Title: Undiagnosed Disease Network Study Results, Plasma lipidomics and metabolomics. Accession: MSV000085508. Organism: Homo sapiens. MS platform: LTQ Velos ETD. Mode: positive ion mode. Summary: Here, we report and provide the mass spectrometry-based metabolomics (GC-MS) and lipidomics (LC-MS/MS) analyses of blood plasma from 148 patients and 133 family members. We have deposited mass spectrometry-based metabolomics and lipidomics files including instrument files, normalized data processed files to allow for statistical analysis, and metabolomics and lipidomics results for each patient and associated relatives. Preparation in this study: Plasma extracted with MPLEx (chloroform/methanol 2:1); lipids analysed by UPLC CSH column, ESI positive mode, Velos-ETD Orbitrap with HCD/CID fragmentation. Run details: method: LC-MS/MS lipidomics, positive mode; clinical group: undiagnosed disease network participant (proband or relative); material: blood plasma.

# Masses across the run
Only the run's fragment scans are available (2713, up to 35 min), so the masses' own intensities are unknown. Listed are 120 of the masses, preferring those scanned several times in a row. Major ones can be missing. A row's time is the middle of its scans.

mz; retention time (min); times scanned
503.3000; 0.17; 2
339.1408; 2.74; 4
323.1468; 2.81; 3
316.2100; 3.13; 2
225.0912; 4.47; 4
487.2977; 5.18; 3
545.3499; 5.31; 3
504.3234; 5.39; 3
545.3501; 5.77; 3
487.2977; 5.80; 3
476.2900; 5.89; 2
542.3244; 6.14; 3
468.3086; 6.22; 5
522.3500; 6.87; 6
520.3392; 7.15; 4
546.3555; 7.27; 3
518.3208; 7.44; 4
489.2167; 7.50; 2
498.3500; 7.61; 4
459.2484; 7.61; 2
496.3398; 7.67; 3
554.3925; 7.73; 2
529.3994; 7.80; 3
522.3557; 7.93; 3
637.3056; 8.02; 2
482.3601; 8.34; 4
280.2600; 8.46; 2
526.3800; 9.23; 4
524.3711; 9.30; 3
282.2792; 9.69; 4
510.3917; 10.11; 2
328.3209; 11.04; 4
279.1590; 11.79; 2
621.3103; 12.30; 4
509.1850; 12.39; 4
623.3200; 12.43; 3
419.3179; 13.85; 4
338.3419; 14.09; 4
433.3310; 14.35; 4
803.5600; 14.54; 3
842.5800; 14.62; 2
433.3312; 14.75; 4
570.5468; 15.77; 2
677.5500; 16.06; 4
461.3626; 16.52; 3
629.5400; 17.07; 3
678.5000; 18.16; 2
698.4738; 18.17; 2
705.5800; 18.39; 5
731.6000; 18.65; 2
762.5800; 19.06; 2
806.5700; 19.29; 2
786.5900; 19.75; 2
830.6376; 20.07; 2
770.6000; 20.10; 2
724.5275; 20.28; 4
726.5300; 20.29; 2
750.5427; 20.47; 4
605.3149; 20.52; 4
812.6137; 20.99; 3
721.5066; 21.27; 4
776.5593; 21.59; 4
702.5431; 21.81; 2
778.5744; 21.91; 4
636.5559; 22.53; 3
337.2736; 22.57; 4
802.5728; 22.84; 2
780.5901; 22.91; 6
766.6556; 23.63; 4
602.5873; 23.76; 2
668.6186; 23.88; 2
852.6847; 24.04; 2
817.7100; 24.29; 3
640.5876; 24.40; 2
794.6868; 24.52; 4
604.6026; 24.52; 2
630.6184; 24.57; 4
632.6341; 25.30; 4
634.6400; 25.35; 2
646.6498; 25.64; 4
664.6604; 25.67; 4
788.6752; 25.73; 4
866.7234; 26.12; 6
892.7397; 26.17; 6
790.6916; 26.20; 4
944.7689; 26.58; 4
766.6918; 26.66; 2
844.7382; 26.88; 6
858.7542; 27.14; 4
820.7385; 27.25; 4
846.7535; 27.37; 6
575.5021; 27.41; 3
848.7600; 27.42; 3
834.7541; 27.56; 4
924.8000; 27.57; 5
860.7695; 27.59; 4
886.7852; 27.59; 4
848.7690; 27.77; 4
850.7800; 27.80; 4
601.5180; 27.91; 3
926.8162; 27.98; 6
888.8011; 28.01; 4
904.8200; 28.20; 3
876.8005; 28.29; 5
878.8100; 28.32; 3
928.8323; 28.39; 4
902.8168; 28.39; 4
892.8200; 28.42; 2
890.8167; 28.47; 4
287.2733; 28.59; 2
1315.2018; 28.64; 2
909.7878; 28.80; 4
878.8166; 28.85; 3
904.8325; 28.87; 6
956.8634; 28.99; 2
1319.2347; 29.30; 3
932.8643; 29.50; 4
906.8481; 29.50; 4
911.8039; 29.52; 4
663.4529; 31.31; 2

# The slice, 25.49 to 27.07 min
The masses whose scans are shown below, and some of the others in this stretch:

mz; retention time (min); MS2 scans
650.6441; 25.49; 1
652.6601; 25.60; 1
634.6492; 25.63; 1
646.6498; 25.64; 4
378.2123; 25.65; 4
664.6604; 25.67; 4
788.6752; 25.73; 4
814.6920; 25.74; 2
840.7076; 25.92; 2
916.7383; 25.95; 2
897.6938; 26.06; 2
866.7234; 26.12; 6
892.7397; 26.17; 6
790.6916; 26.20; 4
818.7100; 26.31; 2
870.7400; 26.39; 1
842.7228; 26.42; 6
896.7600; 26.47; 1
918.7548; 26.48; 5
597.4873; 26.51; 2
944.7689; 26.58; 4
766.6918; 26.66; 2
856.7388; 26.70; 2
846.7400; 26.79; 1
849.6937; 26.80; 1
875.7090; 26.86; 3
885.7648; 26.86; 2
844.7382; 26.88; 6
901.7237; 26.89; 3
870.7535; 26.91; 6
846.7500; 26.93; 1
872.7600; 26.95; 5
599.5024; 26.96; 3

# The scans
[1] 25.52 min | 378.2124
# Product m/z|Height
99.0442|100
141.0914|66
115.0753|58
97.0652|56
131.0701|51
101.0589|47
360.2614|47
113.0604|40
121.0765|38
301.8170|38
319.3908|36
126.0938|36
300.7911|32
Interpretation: C17H32NO8+; most likely C17H28O8 as [M+NH4]+. No structure assigned. A better scan would help confirm this.
Peaks:
- 141.0914 C8H13O2+
- 131.0701 C6H11O3+
- 115.0753 C6H11O2+
- 113.0604 C6H9O2+
- 101.0589 C5H9O2+
- 99.0442 C5H7O2+
- 97.0652 C6H9O+

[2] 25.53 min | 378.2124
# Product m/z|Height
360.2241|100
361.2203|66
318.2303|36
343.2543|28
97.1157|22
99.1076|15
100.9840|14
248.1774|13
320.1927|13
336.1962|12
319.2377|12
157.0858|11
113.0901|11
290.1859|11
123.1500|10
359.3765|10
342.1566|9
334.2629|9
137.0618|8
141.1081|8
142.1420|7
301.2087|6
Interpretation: Tentative composition C17H32NO8+. A better scan would help confirm this.

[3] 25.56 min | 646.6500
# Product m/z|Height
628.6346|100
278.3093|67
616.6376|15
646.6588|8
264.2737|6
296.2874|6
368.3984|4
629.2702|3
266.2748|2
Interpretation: Tentative composition C43H84NO2+. A better scan would help confirm this.

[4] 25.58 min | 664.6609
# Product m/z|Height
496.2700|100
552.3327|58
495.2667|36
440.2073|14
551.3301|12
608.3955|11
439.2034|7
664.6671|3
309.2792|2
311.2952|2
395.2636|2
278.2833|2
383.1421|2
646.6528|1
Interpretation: Tentative composition C43H86NO3+. Much of the strong signal is not assigned to this ion.

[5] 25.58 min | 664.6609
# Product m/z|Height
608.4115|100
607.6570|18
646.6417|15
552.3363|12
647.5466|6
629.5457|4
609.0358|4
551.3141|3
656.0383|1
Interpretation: Tentative composition C43H86NO3+. Much of the strong signal is not assigned to this ion.

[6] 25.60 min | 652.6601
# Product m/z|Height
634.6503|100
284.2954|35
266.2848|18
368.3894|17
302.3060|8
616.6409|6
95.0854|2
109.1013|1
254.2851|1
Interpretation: Lipid Cer 42:0;O2 (C42H85NO3, [M+H]+), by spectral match.
Peaks:
- 634.6503 C42H84NO2+ (loss of H2O)
- 616.6409 C42H82NO+ (loss of 2 H2O)
- 368.3894 C24H50NO+
- 302.3060 C18H40NO2+
- 284.2954 C18H38NO+
- 266.2848 C18H36N+
- 254.2851 C17H36N+
- 109.1013 C8H13+
- 95.0854 C7H11+

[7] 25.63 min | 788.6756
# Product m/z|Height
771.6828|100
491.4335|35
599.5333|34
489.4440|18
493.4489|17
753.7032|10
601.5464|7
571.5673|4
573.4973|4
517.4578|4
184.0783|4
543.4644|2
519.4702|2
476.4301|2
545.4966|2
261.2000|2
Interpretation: Tentative composition C49H90NO6+. A better scan would help confirm this. Much of the strong signal is not assigned to this ion.

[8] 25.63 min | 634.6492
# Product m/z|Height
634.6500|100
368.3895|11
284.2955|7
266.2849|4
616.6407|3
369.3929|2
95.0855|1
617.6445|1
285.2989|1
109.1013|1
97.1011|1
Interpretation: Elutes with scan 6, and together they fit one molecule, C42H85NO3, as [M+H]+ there and [M+H-H2O]+ here. That would make the ion C42H84NO2+.
Peaks:
- 634.6500 precursor
- 616.6407 C42H82NO+ (loss of H2O)
- 368.3895 C24H50NO+
- 284.2955 C18H38NO+
- 266.2849 C18H36N+
- 109.1013 C8H13+
- 97.1011 C7H13+
- 95.0855 C7H11+

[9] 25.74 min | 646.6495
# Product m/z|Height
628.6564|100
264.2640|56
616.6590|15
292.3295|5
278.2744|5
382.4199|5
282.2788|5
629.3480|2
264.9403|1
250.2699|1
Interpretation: Tentative composition C43H84NO2+. Much of the strong signal is not assigned to this ion.

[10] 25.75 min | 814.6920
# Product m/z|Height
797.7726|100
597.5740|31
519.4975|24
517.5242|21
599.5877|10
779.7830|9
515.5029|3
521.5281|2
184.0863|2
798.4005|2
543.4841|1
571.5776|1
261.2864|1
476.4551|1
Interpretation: The ion is C51H92NO6+. A better scan would help confirm this. Much of the strong signal is not assigned to this ion.

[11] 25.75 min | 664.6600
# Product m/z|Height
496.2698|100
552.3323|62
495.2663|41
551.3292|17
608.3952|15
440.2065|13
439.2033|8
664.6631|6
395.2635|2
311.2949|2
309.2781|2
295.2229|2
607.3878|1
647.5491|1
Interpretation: Tentative composition C43H86NO3+. Much of the strong signal is not assigned to this ion.

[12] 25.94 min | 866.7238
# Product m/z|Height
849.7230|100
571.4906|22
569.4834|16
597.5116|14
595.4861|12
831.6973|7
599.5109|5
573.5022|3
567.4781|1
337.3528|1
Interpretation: Tentative composition C55H96NO6+.
Peaks:
- 849.7230 C55H95NO5+•

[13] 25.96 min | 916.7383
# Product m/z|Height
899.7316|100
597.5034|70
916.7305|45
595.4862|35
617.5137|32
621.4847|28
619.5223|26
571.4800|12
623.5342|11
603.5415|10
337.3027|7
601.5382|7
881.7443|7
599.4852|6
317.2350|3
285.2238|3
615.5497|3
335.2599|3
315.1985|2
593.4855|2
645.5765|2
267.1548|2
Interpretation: Tentative composition C59H98NO6+.

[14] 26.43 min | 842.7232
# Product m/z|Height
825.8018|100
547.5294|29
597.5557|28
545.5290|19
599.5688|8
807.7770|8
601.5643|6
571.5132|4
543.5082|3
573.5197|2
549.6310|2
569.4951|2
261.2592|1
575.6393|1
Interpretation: Tentative composition C53H96NO6+. A better scan would help confirm this. Much of the strong signal is not assigned to this ion.

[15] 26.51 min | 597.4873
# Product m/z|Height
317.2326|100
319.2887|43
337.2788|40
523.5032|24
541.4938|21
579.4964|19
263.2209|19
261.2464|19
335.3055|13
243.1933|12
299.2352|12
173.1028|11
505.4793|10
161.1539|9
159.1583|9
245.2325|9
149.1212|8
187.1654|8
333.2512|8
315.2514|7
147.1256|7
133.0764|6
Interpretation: The ion is C39H65O4+. A better scan would help confirm this.

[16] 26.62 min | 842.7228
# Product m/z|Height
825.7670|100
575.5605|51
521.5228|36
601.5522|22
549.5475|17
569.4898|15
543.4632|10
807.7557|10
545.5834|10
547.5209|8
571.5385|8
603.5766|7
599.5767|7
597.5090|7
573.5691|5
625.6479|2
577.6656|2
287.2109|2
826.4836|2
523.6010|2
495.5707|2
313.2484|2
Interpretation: Tentative composition C53H96NO6+. Much of the strong signal is not assigned to this ion.

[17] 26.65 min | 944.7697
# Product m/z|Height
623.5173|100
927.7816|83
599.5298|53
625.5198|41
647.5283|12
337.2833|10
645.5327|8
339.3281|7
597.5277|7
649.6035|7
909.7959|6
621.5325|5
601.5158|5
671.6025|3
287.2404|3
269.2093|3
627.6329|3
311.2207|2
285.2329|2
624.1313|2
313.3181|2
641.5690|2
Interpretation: Tentative composition C61H102NO6+.
Peaks:
- 647.5283 C43H69NO3+•
- 625.5198 C41H69O4+
- 623.5173 C45H67O+
- 599.5298 C39H69NO3+•

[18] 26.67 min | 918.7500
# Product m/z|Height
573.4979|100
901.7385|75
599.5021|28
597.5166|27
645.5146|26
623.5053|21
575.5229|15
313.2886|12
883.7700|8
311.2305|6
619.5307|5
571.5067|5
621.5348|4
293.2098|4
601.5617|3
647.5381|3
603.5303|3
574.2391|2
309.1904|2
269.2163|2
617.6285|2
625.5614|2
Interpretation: The ion is C59H100NO6+.
Peaks:
- 645.5146 C43H67NO3+•
- 623.5053 C41H67O4+
- 619.5307 C39H71O5+
- 599.5021 C39H67O4+
- 575.5229 C34H71O6+
- 571.5067 C38H67O3+
- 313.2886 C23H37+

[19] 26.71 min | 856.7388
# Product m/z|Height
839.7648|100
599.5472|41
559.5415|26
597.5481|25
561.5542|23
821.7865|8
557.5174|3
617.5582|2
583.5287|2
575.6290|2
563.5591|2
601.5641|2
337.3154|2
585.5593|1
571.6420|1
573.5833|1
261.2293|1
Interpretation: Tentative composition C54H98NO6+. Much of the strong signal is not assigned to this ion.

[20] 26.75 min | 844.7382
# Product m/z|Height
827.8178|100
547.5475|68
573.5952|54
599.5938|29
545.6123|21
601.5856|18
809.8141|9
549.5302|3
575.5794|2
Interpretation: Tentative composition C53H98NO6+.

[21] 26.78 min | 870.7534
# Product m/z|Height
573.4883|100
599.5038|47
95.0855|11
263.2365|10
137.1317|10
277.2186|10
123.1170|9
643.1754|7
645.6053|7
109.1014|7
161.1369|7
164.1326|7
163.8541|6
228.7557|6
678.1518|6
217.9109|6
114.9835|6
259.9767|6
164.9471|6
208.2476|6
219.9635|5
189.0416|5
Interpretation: triacylglycerol; TG 52:5; C55H96O6; [M+NH4]+.
Peaks:
- 599.5038 C39H67O4+
- 573.4883 C37H65O4+
- 263.2365 C18H31O+
- 137.1317 C10H17+
- 123.1170 C9H15+
- 109.1014 C8H13+
- 95.0855 C7H11+

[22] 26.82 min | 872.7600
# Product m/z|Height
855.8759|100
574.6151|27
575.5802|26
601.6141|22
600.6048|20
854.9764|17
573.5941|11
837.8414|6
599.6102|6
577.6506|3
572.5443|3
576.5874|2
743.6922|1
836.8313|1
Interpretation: The ion is C55H100NO6+. What was isolated is the M+2 isotope of that ion.

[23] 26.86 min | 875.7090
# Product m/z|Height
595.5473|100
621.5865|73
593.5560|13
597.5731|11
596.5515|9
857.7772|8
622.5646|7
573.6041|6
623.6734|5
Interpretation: Comes out with scan 21, and together they fit one molecule, C55H96O6, as [M+NH4]+ there and [M+Na]+ here. That would make the ion C55H96NaO6+.
Peaks:
- 595.5473 C41H71O2+

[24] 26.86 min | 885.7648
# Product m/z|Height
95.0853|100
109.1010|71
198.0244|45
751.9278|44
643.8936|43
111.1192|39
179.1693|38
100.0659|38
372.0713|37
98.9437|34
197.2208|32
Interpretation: Tentative composition C55H101N2O6+. Another ion of the same compound would help confirm this.

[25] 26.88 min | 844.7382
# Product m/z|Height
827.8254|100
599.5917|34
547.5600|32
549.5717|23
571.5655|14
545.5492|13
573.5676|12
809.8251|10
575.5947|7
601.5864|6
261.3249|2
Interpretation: Tentative composition C53H98NO6+. Much of the strong signal is not assigned to this ion.

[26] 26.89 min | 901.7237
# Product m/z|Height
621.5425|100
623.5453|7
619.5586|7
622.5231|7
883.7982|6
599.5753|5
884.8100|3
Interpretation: Tentative composition C57H98NaO6+.
Peaks:
- 621.5425 C37H74NaO5+

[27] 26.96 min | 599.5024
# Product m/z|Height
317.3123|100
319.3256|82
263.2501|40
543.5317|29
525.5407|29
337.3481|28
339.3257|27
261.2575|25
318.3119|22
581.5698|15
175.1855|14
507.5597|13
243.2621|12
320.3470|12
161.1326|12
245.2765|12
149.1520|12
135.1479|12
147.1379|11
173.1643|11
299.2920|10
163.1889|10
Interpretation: Tentative composition C39H67O4+.

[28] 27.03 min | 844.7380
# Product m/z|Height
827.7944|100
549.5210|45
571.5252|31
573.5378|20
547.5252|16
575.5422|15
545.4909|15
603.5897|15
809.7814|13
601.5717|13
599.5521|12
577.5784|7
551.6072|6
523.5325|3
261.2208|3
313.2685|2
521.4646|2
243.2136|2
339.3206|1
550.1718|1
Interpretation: Tentative composition C53H98NO6+.

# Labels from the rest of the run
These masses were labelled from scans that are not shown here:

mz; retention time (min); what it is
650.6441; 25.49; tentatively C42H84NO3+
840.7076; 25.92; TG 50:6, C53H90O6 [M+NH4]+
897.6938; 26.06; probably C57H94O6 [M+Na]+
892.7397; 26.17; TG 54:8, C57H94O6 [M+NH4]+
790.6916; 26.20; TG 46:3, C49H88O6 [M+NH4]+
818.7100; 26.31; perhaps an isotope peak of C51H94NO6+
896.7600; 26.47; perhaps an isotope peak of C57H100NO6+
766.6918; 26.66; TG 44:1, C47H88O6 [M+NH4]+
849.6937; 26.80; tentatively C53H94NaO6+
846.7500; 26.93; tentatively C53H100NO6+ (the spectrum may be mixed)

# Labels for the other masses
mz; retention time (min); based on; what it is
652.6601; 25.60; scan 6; putatively Cer 42:0;O2, C42H85NO3 [M+H]+
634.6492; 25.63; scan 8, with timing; probably [M+H-H2O]+ of the molecule that gives 652.6601 (putatively Cer 42:0;O2)
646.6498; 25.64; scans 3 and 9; tentatively C43H84NO2+
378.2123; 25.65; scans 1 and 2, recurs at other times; probably C17H28O8 [M+NH4]+ (perhaps background, or a peak's tail)
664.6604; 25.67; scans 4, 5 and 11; tentatively C43H86NO3+ (the spectrum may be mixed)
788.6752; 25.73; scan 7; tentatively C49H90NO6+ (the spectrum may be mixed)
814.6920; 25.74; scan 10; probably C51H92NO6+ (the spectrum may be mixed)
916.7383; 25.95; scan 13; tentatively C59H98NO6+
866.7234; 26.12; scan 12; tentatively C55H96NO6+
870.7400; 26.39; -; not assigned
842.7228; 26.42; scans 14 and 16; tentatively C53H96NO6+ (the spectrum may be mixed)
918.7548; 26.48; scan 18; C59H100NO6+
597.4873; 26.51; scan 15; probably C39H65O4+
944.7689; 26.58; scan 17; tentatively C61H102NO6+
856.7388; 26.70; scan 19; tentatively C54H98NO6+ (the spectrum may be mixed)
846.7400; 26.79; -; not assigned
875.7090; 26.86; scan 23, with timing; probably [M+Na]+ of the molecule that gives 870.7535 (TG 52:5)
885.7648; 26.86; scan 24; tentatively C55H101N2O6+
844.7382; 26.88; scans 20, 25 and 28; tentatively C53H98NO6+
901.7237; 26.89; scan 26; tentatively C57H98NaO6+
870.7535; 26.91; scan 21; TG 52:5, C55H96O6 [M+NH4]+
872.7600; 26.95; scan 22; perhaps an isotope peak of C55H100NO6+
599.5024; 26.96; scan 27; tentatively C39H67O4+

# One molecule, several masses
- At 25.60 min, 2 masses probably come from one molecule, putatively Cer 42:0;O2 (C42H85NO3): 652.6601 [M+H]+ and 634.6492 [M+H-H2O]+.
- At 26.91 min, 2 masses probably come from one molecule, TG 52:5 (C55H96O6): 870.7535 [M+NH4]+ and 875.7090 [M+Na]+.